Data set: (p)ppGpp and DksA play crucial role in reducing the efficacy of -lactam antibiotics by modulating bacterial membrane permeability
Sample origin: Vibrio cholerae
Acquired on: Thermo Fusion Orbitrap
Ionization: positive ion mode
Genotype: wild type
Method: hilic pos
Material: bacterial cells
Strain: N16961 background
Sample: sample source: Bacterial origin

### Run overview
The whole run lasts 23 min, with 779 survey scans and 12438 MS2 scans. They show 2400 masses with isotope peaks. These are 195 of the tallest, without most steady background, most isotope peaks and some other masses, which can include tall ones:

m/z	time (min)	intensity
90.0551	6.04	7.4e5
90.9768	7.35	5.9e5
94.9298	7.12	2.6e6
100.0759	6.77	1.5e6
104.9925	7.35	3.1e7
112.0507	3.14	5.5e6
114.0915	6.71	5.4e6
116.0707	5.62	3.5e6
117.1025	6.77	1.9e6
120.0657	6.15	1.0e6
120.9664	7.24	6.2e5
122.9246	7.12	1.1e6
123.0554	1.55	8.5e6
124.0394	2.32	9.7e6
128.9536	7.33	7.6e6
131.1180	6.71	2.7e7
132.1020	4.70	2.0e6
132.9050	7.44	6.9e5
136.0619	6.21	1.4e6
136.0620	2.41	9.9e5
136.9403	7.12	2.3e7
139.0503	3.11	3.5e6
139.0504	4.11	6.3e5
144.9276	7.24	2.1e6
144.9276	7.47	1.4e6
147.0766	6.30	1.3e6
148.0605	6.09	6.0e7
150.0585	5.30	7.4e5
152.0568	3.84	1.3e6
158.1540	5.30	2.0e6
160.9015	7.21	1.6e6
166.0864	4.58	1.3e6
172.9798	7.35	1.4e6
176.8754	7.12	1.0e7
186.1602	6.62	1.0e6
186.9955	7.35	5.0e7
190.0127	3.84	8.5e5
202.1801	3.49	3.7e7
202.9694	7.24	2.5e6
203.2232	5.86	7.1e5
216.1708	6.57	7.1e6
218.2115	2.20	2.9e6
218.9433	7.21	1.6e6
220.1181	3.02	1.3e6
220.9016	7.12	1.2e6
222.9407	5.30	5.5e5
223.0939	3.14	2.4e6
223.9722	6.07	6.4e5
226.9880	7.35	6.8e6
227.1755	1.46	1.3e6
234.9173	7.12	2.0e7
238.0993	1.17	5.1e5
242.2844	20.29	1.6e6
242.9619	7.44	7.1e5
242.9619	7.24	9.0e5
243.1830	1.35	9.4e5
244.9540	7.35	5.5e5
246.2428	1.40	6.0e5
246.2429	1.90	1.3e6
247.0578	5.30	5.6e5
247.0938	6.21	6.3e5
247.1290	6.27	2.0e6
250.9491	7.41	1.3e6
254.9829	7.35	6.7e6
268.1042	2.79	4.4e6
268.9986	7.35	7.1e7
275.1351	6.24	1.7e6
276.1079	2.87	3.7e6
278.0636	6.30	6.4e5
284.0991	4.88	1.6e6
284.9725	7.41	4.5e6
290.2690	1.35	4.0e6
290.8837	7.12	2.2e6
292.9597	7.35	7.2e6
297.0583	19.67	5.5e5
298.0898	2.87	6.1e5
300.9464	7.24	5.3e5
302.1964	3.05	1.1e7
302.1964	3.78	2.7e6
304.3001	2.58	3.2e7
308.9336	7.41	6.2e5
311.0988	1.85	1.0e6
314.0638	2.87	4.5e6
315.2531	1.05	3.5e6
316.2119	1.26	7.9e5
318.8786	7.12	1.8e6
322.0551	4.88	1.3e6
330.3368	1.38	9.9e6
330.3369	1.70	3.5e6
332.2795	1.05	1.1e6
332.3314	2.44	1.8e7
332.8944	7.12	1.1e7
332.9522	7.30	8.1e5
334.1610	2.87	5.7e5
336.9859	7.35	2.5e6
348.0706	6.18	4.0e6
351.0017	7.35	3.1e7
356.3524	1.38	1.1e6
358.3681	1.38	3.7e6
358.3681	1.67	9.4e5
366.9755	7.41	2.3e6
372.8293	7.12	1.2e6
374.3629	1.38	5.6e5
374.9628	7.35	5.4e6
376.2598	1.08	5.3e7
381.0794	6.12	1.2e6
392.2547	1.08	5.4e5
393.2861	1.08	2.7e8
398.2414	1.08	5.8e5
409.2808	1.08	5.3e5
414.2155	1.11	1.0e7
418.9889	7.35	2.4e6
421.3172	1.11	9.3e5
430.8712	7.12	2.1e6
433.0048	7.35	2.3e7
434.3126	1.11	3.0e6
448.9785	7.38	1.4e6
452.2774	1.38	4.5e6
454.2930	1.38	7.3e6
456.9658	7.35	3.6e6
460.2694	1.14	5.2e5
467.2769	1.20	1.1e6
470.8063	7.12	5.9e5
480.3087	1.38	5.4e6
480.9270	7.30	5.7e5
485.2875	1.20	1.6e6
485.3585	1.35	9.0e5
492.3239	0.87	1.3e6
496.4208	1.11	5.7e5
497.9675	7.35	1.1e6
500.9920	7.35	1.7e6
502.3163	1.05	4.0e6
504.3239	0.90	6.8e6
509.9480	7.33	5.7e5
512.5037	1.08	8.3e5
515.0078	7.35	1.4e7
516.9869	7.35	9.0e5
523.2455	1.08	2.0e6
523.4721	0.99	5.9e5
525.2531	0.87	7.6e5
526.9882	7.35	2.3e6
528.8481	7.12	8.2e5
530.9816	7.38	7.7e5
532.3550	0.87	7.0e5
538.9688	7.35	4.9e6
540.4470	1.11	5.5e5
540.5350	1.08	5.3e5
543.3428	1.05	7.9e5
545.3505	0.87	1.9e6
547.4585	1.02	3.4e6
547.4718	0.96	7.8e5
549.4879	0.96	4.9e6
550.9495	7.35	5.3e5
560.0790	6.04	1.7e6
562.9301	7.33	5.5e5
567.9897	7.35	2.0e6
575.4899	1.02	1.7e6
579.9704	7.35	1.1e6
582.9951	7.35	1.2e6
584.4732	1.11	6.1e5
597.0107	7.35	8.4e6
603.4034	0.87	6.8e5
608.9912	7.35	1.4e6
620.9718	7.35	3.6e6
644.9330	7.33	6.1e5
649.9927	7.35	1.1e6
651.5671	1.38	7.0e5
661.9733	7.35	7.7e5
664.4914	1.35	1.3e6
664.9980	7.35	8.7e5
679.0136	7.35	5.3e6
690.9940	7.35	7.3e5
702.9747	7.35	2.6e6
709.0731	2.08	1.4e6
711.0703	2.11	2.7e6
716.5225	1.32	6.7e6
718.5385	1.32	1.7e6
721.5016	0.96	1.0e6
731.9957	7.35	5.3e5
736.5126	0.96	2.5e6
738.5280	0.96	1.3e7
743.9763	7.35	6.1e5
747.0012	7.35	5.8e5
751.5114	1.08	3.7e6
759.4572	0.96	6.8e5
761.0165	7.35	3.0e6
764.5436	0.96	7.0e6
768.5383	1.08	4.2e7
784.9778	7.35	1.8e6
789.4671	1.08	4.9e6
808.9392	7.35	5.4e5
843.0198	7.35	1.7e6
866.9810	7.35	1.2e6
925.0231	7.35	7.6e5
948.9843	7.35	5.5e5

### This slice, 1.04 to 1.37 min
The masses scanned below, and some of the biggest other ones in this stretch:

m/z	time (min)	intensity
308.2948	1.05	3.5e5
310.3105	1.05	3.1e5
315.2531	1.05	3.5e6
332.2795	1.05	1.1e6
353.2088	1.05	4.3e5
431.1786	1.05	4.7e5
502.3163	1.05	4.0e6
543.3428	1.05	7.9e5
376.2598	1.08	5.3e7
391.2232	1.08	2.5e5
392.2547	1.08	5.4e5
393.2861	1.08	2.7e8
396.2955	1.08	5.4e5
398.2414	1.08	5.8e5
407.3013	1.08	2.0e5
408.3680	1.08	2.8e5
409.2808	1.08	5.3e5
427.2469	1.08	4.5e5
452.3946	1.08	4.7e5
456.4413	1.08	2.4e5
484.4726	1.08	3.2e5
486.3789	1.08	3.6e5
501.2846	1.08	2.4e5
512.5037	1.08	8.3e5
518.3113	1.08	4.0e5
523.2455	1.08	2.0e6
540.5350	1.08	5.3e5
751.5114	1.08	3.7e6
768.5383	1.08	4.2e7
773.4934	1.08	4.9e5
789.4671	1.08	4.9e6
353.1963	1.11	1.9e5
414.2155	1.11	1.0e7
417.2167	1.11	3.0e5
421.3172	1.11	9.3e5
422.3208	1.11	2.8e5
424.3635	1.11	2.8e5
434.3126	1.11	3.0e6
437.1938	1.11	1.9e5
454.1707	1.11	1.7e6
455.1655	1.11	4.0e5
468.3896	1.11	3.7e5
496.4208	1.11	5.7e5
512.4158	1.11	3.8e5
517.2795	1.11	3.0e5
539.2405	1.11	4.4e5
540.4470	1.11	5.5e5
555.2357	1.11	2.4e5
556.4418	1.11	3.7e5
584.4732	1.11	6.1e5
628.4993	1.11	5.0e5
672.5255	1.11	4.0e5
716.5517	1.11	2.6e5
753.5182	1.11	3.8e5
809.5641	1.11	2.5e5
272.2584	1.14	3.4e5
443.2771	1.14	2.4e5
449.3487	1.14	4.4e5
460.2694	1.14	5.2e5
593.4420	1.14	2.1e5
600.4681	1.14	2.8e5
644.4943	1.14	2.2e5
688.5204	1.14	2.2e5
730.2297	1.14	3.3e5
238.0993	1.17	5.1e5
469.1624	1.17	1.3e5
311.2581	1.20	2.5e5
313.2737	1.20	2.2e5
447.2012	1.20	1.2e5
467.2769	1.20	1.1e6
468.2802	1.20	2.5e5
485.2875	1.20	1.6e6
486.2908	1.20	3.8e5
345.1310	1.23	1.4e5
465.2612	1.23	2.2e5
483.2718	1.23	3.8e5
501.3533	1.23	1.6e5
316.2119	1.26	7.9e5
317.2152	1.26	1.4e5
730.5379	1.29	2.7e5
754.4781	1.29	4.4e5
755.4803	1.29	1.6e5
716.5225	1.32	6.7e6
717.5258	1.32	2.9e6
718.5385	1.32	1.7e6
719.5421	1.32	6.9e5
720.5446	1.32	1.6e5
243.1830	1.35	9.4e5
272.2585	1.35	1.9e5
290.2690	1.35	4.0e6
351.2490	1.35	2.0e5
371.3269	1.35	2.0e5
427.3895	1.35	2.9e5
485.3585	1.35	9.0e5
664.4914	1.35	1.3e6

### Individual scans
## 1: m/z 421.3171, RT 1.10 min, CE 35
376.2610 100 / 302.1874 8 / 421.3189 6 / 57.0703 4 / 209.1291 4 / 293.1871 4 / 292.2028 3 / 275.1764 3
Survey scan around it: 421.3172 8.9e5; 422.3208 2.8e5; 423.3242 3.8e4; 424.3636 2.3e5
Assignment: Precursor loses C2H7N to 376.2610. Formula candidates: C23H41N4O3+, score 0.71. If right, neutral C23H40N4O3, [M+H]+. Assuming C23H41N4O3+: fragment formulas: 376.2610 C21H34N3O3+, 209.1291 C11H17N2O2+, 57.0703 C4H9+. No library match.

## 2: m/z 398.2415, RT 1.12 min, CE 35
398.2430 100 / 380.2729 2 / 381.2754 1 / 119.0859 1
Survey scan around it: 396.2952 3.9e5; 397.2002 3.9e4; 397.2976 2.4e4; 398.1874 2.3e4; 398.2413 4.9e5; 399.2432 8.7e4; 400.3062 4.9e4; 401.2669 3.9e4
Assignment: The ion is C21H33N3NaO3+. Another ion of the same compound would help confirm this.

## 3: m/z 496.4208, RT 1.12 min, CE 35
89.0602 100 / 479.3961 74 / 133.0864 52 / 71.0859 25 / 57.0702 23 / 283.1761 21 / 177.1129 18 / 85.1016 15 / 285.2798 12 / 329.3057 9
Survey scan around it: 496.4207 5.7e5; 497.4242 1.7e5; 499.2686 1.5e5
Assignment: [M+NH4]+ of C26H54O7; a weak lead is 3,6,9,12,15,18-Hexaoxadotriacontan-1-ol, CCCCCCCCCCCCCCOCCOCCOCCOCCOCCOCCO or something close to it.
Assigned peaks: m/z 57.0702 C4H9+; m/z 71.0859 C5H11+; m/z 85.1016 C6H13+; m/z 283.1761 C12H27O7+; m/z 479.3961 C26H55O7+ (loss of NH3)

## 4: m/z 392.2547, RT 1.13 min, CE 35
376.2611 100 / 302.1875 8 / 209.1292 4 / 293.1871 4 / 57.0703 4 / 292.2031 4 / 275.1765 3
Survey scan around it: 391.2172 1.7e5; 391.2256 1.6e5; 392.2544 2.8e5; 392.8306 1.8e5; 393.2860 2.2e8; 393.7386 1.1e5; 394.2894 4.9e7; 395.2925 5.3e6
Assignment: Best ion formula, uncertain: C21H34N3O4+. The spectrum may be mixed.

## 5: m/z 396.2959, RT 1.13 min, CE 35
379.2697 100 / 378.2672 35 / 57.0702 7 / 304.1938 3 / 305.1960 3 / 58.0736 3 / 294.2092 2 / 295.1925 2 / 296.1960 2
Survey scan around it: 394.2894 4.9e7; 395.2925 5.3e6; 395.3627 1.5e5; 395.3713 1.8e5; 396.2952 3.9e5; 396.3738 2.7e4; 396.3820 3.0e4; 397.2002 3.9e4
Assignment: Precursor loses NH3 to 379.2697. By mass alone: 57.0702 C4H9+. No formula scored well. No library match.

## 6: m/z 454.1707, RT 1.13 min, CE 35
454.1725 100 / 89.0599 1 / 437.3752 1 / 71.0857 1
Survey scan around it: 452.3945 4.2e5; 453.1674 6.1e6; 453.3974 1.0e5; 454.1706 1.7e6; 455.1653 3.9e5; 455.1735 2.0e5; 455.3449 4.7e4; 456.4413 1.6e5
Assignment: Best ion formula, uncertain: C24H30KO6+. What was isolated is the M+1 isotope of that ion.

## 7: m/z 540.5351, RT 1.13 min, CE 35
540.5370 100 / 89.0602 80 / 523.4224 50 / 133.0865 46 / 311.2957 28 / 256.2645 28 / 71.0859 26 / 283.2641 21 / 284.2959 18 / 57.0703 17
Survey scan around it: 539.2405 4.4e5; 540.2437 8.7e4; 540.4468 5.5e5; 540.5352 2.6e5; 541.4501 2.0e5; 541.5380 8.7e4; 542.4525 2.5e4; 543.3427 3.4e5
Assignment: Best ion formula, uncertain: C34H70NO3+. The spectrum may be mixed.
Assigned peaks: m/z 57.0703 C4H9+; m/z 71.0859 C5H11+; m/z 256.2645 C16H34NO+; m/z 283.2641 C18H35O2+; m/z 284.2959 C18H38NO+; m/z 311.2957 C20H39O2+; m/z 540.5370 C34H70NO3+ (precursor)

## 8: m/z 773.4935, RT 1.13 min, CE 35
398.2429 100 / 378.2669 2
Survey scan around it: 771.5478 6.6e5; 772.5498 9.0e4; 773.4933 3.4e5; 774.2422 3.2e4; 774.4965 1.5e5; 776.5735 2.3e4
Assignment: Elutes with scan 2, and together they fit one molecule, C21H33N3O3, as [M+Na]+ there and [2M+Na]+ here. Tentatively CC(C)(C)C(=O)Nc1cc(NC(=O)C(C)(C)C)cc(NC(=O)C(C)(C)C)c1 (C21H33N3O3, [2M+Na]+). Another ion of the same compound would help confirm this.
Assigned peaks: m/z 398.2429 C21H33N3NaO3+

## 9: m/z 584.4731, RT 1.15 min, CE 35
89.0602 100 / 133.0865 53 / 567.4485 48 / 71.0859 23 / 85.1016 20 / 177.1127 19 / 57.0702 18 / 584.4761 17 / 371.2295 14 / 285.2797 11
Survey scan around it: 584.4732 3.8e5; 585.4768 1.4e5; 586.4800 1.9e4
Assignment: [M+NH4]+ of C30H62O9; a weak lead is CCCCCCCCCCCCCCOCCOCCOCCOCCOCCOCCOCCOCCO or something close to it.
Assigned peaks: m/z 57.0702 C4H9+; m/z 71.0859 C5H11+; m/z 85.1016 C6H13+; m/z 89.0602 C4H9O2+; m/z 133.0865 C6H13O3+; m/z 177.1127 C8H17O4+; m/z 285.2797 C18H37O2+; m/z 371.2295 C16H35O9+; m/z 567.4485 C30H63O9+ (loss of NH3); m/z 584.4761 C30H66NO9+ (precursor)

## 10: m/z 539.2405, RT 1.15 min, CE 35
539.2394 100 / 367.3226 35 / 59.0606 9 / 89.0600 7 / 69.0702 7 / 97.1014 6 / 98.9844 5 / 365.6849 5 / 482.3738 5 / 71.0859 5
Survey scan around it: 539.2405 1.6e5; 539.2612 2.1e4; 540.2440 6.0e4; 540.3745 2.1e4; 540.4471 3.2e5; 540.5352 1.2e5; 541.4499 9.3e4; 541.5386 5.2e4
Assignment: By mass alone: 97.1014 C7H13+, 89.0600 C4H9O2+, 71.0859 C5H11+, 69.0702 C5H9+, 59.0606 C2H7N2+. Possible markers: 89.0600 (polyethylene glycol unit). No formula scored well. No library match.

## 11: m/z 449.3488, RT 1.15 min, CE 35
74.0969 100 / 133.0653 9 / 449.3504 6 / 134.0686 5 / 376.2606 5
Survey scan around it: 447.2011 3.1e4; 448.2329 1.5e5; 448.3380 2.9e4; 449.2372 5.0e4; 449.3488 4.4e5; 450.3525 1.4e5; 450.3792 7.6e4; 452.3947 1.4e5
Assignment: Formula candidates: C25H45N4O3+, score 0.80. If right, neutral C25H44N4O3, [M+H]+. Assuming C25H45N4O3+: assigned ions: 376.2606 C21H34N3O3+, 133.0653 C9H9O+, 74.0969 C4H12N+. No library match.

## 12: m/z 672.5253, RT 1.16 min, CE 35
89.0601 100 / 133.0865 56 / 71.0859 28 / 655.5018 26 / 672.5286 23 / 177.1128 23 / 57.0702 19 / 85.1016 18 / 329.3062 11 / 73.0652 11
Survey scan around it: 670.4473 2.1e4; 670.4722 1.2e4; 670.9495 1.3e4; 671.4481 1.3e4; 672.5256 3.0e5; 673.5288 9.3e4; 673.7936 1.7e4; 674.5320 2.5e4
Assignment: [M+NH4]+ of C34H70O11; a weak lead is CCCCCCCCCCCCCCOCCOCCOCCOCCOCCOCCOCCOCCOCCOCCO or something close to it.
Assigned peaks: m/z 57.0702 C4H9+; m/z 71.0859 C5H11+; m/z 73.0652 C4H9O+; m/z 85.1016 C6H13+; m/z 89.0601 C4H9O2+; m/z 133.0865 C6H13O3+; m/z 177.1128 C8H17O4+; m/z 329.3062 C20H41O3+; m/z 655.5018 C34H71O11+ (loss of NH3); m/z 672.5286 C34H74NO11+ (precursor)

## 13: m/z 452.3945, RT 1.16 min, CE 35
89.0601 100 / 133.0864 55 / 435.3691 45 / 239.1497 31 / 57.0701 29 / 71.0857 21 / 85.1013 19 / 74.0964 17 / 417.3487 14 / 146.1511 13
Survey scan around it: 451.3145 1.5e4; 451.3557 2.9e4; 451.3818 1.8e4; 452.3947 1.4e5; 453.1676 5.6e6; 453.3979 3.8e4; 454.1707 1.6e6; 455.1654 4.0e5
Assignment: [M+NH4]+ of C24H50O6; a weak lead is CCCCCCCCCCCCCCOCCOCCOCCOCCOCCO or something close to it.
Assigned peaks: m/z 57.0701 C4H9+; m/z 71.0857 C5H11+; m/z 85.1013 C6H13+; m/z 239.1497 C10H23O6+; m/z 435.3691 C24H51O6+ (loss of NH3)

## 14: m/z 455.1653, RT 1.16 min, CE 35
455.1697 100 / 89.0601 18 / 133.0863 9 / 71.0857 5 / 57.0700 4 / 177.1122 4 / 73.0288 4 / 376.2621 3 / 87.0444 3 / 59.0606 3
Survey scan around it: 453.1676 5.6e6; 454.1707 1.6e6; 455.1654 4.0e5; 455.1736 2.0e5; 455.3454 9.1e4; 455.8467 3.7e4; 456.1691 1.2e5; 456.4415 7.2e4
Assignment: By mass alone: 133.0863 C6H13O3+, 89.0601 C4H9O2+, 87.0444 C4H7O2+, 73.0288 C3H5O2+, 71.0857 C5H11+, 59.0606 C2H7N2+, 57.0700 C4H9+. Possible markers: 133.0863 (polyethylene glycol unit), 89.0601 (polyethylene glycol unit). Formula candidates: C19H24N6NaO6+, score 0.13. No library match.

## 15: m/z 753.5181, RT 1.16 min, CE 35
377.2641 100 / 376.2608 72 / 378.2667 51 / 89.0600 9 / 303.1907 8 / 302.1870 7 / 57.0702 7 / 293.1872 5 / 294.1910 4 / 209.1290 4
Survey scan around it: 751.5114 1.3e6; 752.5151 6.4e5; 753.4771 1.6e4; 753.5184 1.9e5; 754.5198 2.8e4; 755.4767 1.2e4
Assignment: Best ion formula, uncertain: C42H67N6O6+. What was isolated is the M+2 isotope of that ion.

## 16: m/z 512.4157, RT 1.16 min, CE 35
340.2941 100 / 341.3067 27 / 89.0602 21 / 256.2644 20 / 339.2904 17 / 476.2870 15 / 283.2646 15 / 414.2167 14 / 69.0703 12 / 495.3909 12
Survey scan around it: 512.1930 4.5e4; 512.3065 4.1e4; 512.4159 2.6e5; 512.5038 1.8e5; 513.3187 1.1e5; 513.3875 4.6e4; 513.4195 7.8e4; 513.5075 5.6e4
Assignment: The ion is C26H58NO8+. A better scan would help confirm this. Much of the strong signal is not assigned to this ion. The spectrum may be mixed.

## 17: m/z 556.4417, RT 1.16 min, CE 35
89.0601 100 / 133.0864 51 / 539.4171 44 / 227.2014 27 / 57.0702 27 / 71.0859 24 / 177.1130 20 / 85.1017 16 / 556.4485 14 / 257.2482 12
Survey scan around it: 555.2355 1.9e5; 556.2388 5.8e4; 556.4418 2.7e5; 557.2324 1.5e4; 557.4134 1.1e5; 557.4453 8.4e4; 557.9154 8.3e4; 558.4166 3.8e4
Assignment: [M+NH4]+ of C28H58O9; a weak lead is Octaethylene glycol monododecyl ether, CCCCCCCCCCCCOCCOCCOCCOCCOCCOCCOCCOCCO or something close to it.
Assigned peaks: m/z 57.0702 C4H9+; m/z 71.0859 C5H11+; m/z 85.1017 C6H13+; m/z 89.0601 C4H9O2+; m/z 133.0864 C6H13O3+; m/z 177.1130 C8H17O4+; m/z 227.2014 C14H27O2+; m/z 257.2482 C16H33O2+; m/z 539.4171 C28H59O9+ (loss of NH3); m/z 556.4485 C28H62NO9+ (precursor)

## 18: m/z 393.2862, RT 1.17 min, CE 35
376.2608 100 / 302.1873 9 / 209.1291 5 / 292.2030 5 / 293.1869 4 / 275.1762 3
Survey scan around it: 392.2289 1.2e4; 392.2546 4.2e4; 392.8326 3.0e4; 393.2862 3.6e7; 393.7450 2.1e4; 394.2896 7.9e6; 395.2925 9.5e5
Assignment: Comes out with scan 8, and together they fit one molecule, C21H33N3O3, as [2M+Na]+ there and [M+NH4]+ here. Tentatively CC(C)(C)C(=O)Nc1cc(NC(=O)C(C)(C)C)cc(NC(=O)C(C)(C)C)c1 (C21H33N3O3, [M+NH4]+).
Structure candidates for C21H33N3O3 [M+NH4]+, most likely first: CC(C)(C)C(=O)Nc1cc(NC(=O)C(C)(C)C)cc(NC(=O)C(C)(C)C)c1: 0.66; N-[3,5-bis(2-methylbutanoylamino)phenyl]-2-methylbutanamide, CCC(C)C(=O)Nc1cc(NC(=O)C(C)CC)cc(NC(=O)C(C)CC)c1: 0.05; something else: 0.29
Assigned peaks: m/z 209.1291 C11H17N2O2+; m/z 292.2030 C16H26N3O2+; m/z 293.1869 C16H25N2O3+; m/z 376.2608 C21H34N3O3+ (loss of NH3)

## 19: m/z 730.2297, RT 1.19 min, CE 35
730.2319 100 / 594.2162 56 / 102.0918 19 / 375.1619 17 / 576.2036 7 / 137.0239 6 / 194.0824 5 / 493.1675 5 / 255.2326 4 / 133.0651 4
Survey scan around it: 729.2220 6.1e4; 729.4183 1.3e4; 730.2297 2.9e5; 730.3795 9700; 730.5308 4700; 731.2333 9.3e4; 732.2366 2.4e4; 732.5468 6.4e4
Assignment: By mass alone: 102.0918 C5H12NO+. Formula candidates: C30H40N3O18+, score 0.26. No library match.

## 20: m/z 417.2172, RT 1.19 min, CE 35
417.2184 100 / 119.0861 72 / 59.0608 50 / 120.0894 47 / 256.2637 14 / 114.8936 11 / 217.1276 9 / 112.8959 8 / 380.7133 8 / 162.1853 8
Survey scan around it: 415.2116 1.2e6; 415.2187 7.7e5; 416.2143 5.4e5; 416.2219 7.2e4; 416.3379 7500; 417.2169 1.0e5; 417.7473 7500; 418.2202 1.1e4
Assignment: By mass alone: 119.0861 C9H11+, 59.0608 C2H7N2+. Formula candidates: C26H29N2O3+, score 0.32; C18H33N4O5S+, score 0.11. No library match.

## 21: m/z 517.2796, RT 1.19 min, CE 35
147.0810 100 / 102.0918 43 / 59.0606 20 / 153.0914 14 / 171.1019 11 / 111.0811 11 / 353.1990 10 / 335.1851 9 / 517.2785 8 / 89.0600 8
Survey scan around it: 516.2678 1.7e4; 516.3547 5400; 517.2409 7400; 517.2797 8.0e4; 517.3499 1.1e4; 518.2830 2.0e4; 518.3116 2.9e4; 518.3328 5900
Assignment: Likely formula C29H40O8 ([M+H]+, ion C29H41O8+). A better scan would help confirm this.
Assigned peaks: m/z 111.0811 C7H11O+; m/z 147.0810 C10H11O+; m/z 153.0914 C9H13O2+; m/z 171.1019 C9H15O3+; m/z 517.2785 C29H41O8+ (precursor)

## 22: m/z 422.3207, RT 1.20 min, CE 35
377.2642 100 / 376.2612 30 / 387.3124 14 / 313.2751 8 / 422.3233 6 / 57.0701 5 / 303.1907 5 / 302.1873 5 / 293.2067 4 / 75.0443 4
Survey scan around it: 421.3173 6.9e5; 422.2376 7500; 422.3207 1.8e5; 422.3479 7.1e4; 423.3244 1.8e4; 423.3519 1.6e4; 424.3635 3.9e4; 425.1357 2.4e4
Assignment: Precursor loses C2H7N to 377.2642. By mass alone: 57.0701 C4H9+. No formula scored well. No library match.

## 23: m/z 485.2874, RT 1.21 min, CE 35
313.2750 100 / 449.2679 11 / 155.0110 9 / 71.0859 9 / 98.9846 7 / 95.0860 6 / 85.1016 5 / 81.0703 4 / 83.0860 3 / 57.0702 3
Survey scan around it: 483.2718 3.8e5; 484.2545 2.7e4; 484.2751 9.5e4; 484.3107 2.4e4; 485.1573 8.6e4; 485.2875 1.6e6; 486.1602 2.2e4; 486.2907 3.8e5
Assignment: C22H45O9P, [M+H]+: LPG 16:0 or an isomer (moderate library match).
Assigned peaks: m/z 155.0110 C3H8O5P+; m/z 313.2750 C19H37O3+; m/z 449.2679 C22H42O7P+ (loss of 2 H2O)

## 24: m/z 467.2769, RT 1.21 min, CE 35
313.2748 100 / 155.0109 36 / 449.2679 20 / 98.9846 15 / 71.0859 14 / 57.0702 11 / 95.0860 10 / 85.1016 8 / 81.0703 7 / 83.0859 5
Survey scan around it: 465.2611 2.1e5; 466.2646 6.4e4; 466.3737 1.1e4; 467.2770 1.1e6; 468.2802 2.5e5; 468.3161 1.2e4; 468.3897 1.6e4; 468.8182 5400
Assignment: Appears at about the same time as scan 23, and the two masses fit one molecule, C22H45O9P, as [M+H]+ there and [M+H-H2O]+ here. That would make the ion C22H44O8P+.
Assigned peaks: m/z 57.0702 C4H9+; m/z 71.0859 C5H11+; m/z 81.0703 C6H9+; m/z 83.0859 C6H11+; m/z 85.1016 C6H13+; m/z 95.0860 C7H11+; m/z 98.9846 H4O4P+; m/z 155.0109 C3H8O5P+; m/z 313.2748 C19H37O3+; m/z 449.2679 C22H42O7P+ (loss of H2O)

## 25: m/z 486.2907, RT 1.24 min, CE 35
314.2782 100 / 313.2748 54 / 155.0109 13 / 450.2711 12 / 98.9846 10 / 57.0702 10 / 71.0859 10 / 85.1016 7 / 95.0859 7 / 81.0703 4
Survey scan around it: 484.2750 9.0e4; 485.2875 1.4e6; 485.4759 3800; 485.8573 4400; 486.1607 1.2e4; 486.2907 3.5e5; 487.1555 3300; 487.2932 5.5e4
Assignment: The ion is C22H46O9P+. What was isolated is the M+1 isotope of that ion.

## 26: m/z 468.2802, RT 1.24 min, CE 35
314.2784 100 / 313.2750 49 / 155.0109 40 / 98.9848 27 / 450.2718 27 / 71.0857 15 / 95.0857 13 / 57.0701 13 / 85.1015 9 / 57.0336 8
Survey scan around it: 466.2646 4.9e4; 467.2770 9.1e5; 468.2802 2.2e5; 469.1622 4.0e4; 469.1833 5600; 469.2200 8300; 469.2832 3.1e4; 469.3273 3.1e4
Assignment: Precursor loses H2O to 450.2718. By mass alone: 95.0857 C7H11+, 85.1015 C6H13+, 71.0857 C5H11+, 57.0701 C4H9+, 57.0336 C3H5O+. No formula scored well. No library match.

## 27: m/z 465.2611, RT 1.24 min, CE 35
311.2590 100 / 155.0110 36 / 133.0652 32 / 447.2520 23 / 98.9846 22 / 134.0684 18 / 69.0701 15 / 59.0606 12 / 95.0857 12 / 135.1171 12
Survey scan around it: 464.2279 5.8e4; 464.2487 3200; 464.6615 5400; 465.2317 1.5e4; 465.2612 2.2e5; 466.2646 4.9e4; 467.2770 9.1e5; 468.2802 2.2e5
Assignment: Probably LPG 16:1, C22H43O9P, as [M+H-H2O]+. Another ion of the same compound would help confirm this.
Assigned peaks: m/z 69.0701 C5H9+; m/z 95.0857 C7H11+; m/z 98.9846 H4O4P+; m/z 133.0652 C9H9O+; m/z 135.1171 C10H15+; m/z 155.0110 C3H8O5P+; m/z 311.2590 C19H35O3+; m/z 447.2520 C22H40O7P+ (loss of H2O)

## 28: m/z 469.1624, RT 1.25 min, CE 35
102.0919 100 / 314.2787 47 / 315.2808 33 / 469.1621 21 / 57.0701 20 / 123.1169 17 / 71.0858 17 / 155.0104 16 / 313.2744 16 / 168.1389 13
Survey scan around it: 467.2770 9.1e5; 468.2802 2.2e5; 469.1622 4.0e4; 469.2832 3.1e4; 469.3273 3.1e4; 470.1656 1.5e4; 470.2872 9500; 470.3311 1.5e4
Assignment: By mass alone: 168.1389 C10H18NO+, 123.1169 C9H15+, 102.0919 C5H12NO+, 71.0858 C5H11+, 57.0701 C4H9+. No formula scored well. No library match. The spectrum may be mixed.

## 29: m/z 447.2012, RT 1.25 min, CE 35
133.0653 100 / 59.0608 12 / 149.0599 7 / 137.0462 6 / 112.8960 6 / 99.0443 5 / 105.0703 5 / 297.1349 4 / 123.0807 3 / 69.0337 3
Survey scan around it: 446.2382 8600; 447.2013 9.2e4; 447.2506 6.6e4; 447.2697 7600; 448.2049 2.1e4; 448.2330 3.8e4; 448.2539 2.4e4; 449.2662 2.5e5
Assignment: Likely formula C24H30O8 ([M+H]+, ion C24H31O8+). Likely class: Benzene and substituted derivatives.
Assigned peaks: m/z 99.0443 C5H7O2+; m/z 105.0703 C8H9+; m/z 133.0653 C9H9O+; m/z 149.0599 C9H9O2+

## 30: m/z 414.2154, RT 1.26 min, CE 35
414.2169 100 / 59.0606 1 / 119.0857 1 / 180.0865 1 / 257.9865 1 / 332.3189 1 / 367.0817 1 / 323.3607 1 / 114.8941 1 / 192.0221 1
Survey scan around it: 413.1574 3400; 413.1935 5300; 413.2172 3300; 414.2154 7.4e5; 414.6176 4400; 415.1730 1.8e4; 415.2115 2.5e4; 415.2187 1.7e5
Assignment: Comes out with scan 2, and together they fit one molecule, C21H33N3O3, as [M+Na]+ there and [M+K]+ here. The ion is then C21H33KN3O3+.

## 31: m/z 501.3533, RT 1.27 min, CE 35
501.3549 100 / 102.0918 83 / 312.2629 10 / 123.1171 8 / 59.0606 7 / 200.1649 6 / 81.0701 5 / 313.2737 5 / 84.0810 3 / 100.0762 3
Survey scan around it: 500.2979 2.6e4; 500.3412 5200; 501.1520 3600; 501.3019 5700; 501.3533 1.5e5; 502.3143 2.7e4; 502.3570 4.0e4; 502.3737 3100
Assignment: By mass alone: 123.1171 C9H15+, 102.0918 C5H12NO+, 81.0701 C6H9+, 59.0606 C2H7N2+. No formula scored well. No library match.

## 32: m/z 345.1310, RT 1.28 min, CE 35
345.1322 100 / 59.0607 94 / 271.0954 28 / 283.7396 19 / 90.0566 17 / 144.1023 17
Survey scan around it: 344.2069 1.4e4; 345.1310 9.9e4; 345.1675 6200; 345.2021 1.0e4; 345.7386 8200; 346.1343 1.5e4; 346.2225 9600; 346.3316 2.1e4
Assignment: By mass alone: 144.1023 C7H14NO2+, 59.0607 C2H7N2+. Formula candidates: C15H17N6O4+, score 0.41. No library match.

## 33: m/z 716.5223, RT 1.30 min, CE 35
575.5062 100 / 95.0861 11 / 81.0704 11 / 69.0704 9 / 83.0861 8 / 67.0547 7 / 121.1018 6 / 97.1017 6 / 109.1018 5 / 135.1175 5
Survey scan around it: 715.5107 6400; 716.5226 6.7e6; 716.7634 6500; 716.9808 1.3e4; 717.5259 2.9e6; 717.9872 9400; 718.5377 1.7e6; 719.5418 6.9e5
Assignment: [M+H]+ of PE 34:2, C39H74NO8P (rule-based lipid annotation).
Assigned peaks: m/z 67.0547 C5H7+; m/z 69.0704 C5H9+; m/z 81.0704 C6H9+; m/z 83.0861 C6H11+; m/z 95.0861 C7H11+; m/z 97.1017 C7H13+; m/z 109.1018 C8H13+; m/z 121.1018 C9H13+; m/z 135.1175 C10H15+; m/z 575.5062 C37H67O4+

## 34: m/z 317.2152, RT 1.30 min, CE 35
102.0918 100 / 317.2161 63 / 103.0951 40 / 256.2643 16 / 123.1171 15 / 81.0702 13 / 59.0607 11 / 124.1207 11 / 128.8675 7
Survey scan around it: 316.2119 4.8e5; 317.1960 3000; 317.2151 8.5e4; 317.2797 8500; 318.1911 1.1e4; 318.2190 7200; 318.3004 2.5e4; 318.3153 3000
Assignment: [M+H]+ of C16H29NO5; a weak lead is COC(=O)CCC(=O)OCCN1C(C)(C)CC(O)CC1(C)C or something close to it. What was isolated is the M+1 isotope of that ion.

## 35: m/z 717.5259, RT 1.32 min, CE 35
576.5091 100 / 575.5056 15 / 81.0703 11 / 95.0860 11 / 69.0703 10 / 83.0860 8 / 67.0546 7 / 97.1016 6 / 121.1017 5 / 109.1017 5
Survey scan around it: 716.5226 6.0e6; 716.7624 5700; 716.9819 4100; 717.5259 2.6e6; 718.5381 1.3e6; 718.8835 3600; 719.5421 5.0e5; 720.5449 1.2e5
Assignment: The ion is C39H75NO8P+. What was isolated is the M+1 isotope of that ion.

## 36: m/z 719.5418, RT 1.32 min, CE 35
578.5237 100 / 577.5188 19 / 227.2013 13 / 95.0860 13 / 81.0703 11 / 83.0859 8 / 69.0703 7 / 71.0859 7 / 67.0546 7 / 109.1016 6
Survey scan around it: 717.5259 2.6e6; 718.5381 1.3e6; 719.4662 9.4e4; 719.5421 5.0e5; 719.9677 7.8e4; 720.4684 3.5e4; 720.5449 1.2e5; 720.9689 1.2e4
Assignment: The ion is C39H77NO8P+. What was isolated is the M+1 isotope of that ion.

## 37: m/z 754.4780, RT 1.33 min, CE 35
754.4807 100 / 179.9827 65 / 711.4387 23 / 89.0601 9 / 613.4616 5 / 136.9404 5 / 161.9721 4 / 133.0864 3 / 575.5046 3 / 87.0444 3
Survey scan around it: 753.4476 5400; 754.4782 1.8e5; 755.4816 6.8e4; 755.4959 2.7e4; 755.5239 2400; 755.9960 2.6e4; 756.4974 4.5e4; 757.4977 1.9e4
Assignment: Elutes with scan 33, and the two masses fit one molecule, C39H74NO8P, as [M+H]+ there and [M+K]+ here. Probably PE 34:2, C39H74NO8P, as [M+K]+. Another ion of the same compound would help confirm this.
Assigned peaks: m/z 87.0444 C4H7O2+; m/z 161.9721 C2H6KNO3P+; m/z 179.9827 C2H8KNO4P+; m/z 575.5046 C37H67O4+; m/z 711.4387 C37H69KO8P+ (loss of C2H5N); m/z 754.4807 C39H74KNO8P+ (precursor)

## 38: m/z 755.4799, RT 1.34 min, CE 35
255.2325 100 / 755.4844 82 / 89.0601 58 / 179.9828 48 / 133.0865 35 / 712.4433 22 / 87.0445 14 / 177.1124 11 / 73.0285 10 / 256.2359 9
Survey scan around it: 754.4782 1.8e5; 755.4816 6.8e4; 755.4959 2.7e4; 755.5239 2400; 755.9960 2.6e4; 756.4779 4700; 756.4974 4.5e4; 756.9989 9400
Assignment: By mass alone: 133.0865 C6H13O3+, 89.0601 C4H9O2+, 87.0445 C4H7O2+, 73.0285 C3H5O2+. Possible markers: 133.0865 (polyethylene glycol unit), 89.0601 (polyethylene glycol unit). No formula scored well. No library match.

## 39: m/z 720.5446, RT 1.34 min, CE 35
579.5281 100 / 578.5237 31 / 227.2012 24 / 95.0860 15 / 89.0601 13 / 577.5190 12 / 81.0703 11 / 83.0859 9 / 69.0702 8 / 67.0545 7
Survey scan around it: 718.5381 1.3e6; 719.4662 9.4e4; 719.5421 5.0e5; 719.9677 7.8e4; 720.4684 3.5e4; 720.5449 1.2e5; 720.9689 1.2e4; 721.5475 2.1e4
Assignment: Best ion formula, uncertain: C39H77NO8P+. What was isolated is the M+2 isotope of that ion. The spectrum may be mixed.

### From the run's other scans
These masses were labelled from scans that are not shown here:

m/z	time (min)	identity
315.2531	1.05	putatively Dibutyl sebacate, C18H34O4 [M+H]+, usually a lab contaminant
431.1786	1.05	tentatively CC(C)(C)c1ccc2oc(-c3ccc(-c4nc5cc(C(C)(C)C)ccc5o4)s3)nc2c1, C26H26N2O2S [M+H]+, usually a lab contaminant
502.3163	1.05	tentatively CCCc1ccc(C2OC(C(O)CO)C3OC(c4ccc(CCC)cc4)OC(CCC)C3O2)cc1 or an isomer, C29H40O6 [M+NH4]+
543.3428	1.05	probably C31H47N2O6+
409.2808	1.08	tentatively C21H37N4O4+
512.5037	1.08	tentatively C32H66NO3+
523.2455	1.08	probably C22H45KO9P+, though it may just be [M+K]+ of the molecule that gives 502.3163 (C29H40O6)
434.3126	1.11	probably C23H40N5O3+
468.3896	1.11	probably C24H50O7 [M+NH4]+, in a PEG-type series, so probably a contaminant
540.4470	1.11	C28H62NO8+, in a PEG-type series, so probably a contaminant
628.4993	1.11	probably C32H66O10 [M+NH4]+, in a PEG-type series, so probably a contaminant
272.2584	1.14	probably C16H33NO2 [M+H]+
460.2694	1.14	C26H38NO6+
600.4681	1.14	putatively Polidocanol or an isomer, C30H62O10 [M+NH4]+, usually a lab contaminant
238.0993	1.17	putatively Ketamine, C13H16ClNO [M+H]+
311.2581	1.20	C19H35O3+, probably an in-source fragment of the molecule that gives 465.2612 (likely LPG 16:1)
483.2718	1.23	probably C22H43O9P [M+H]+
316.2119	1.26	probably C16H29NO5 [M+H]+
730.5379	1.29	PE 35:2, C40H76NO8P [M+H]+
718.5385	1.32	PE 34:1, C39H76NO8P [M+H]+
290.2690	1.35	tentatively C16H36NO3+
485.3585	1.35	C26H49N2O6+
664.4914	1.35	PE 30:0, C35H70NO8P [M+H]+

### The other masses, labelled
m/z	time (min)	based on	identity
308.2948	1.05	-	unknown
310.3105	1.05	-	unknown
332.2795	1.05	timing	probably [M+NH4]+ of the molecule that gives 315.2531 (putatively Dibutyl sebacate), usually a lab contaminant
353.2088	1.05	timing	probably [M+K]+ of the molecule that gives 315.2531 (putatively Dibutyl sebacate), usually a lab contaminant
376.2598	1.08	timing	probably [M+H]+ of the molecule that gives 393.2861 (C21H33N3O3), usually a lab contaminant
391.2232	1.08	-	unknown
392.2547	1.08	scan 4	tentatively C21H34N3O4+ (the spectrum may be mixed)
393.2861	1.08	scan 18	tentatively CC(C)(C)C(=O)Nc1cc(NC(=O)C(C)(C)C)cc(NC(=O)C(C)(C)C)c1, C21H33N3O3 [M+NH4]+, usually a lab contaminant
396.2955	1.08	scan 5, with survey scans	probably an isotope peak of 393.2861
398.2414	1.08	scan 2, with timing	probably [M+Na]+ of the molecule that gives 393.2861 (C21H33N3O3), usually a lab contaminant
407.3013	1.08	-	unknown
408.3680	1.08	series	likely a PEG-type polymer or detergent, in a series with steps of C2H4O
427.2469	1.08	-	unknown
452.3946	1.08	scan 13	tentatively CCCCCCCCCCCCCCOCCOCCOCCOCCOCCO or an isomer, C24H50O6 [M+NH4]+, usually a lab contaminant
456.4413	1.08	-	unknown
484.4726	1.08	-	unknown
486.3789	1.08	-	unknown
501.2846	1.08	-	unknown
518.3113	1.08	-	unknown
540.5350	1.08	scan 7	tentatively C34H70NO3+ (the spectrum may be mixed)
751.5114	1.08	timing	probably [2M+H]+ of the molecule that gives 393.2861 (C21H33N3O3), usually a lab contaminant
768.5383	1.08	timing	probably [2M+NH4]+ of the molecule that gives 393.2861 (C21H33N3O3), usually a lab contaminant
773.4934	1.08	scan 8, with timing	probably [2M+Na]+ of the molecule that gives 393.2861 (C21H33N3O3), usually a lab contaminant
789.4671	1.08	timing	probably [2M+K]+ of the molecule that gives 393.2861 (C21H33N3O3), usually a lab contaminant
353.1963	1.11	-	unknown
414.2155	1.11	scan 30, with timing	probably [M+K]+ of the molecule that gives 393.2861 (C21H33N3O3), usually a lab contaminant
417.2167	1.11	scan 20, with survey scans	probably an isotope peak of 414.2155
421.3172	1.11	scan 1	unknown
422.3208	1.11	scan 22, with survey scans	probably an isotope peak of 421.3172
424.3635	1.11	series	likely a PEG-type polymer or detergent, in a series with steps of C2H4O
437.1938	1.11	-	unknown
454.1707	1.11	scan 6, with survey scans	probably an isotope peak of 453.1674
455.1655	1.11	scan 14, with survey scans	probably an isotope peak of 453.1674
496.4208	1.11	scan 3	tentatively 3,6,9,12,15,18-Hexaoxadotriacontan-1-ol or an isomer, C26H54O7 [M+NH4]+, usually a lab contaminant
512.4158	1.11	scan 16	probably C26H58NO8+ (the spectrum may be mixed), in a PEG-type series, so probably a contaminant
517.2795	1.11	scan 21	probably C29H40O8 [M+H]+
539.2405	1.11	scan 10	unknown
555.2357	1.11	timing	probably [M+K]+ of the molecule that gives 517.2795 (C29H40O8)
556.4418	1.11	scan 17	tentatively Octaethylene glycol monododecyl ether or an isomer, C28H58O9 [M+NH4]+, usually a lab contaminant
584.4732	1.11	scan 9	tentatively CCCCCCCCCCCCCCOCCOCCOCCOCCOCCOCCOCCOCCO or an isomer, C30H62O9 [M+NH4]+, usually a lab contaminant
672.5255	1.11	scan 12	tentatively CCCCCCCCCCCCCCOCCOCCOCCOCCOCCOCCOCCOCCOCCOCCO or an isomer, C34H70O11 [M+NH4]+, usually a lab contaminant
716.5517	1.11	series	likely a PEG-type polymer or detergent, in a series with steps of C2H4O
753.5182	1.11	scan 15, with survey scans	probably an isotope peak of 751.5114
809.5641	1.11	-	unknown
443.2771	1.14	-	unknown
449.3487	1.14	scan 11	unknown
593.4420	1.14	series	likely a PEG-type polymer or detergent, in a series with steps of C2H4O
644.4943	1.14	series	likely a PEG-type polymer or detergent, in a series with steps of C2H4O
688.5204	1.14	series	likely a PEG-type polymer or detergent, in a series with steps of C2H4O
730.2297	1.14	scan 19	unknown
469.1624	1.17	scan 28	unknown
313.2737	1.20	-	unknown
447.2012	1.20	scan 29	probably C24H30O8 [M+H]+
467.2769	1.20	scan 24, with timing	probably [M+H-H2O]+ of the molecule that gives 485.2875 (tentatively LPG 16:0 or an isomer)
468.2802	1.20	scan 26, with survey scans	probably an isotope peak of 467.2769
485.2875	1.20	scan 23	tentatively LPG 16:0 or an isomer, C22H45O9P [M+H]+
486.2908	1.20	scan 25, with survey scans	probably an isotope peak of 485.2875
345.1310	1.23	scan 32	unknown
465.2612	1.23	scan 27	likely LPG 16:1, C22H43O9P [M+H-H2O]+
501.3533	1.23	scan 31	unknown
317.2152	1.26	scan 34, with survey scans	probably an isotope peak of 316.2119
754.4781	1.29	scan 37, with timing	probably [M+K]+ of the molecule that gives 716.5225 (PE 34:2)
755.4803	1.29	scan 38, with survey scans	probably an isotope peak of 754.4781
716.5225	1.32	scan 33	PE 34:2, C39H74NO8P [M+H]+
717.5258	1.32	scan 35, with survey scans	probably an isotope peak of 716.5225
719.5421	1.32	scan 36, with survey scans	probably an isotope peak of 718.5385
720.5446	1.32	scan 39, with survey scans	probably an isotope peak of 718.5385
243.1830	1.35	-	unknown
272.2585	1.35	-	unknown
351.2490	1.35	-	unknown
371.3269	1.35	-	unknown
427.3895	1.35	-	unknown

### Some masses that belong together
- At 1.05 min, 3 masses probably come from one molecule, putatively Dibutyl sebacate (C18H34O4), usually a lab contaminant: 315.2531 [M+H]+, 332.2795 [M+NH4]+ and 353.2088 [M+K]+.
- At 1.08 min, 8 masses probably come from one molecule, tentatively CC(C)(C)C(=O)Nc1cc(NC(=O)C(C)(C)C)cc(NC(=O)C(C)(C)C)c1 (C21H33N3O3), usually a lab contaminant: 393.2861 [M+NH4]+, 376.2598 [M+H]+, 398.2414 [M+Na]+, 414.2155 [M+K]+, 751.5114 [2M+H]+, 773.4934 [2M+Na]+, 768.5383 [2M+NH4]+ and 789.4671 [2M+K]+.
- At 1.11 min, 2 masses probably come from one molecule, C29H40O8: 517.2795 [M+H]+ and 555.2357 [M+K]+.
- At 1.20 min, 2 masses probably come from one molecule, tentatively LPG 16:0 or an isomer (C22H45O9P): 485.2875 [M+H]+ and 467.2769 [M+H-H2O]+.
- At 1.23 min, 2 masses probably come from one molecule, likely LPG 16:1 (C22H43O9P): 465.2612 [M+H-H2O]+ and 311.2581 fragment.
- At 1.32 min, 2 masses probably come from one molecule, PE 34:2 (C39H74NO8P): 716.5225 [M+H]+ and 754.4781 [M+K]+.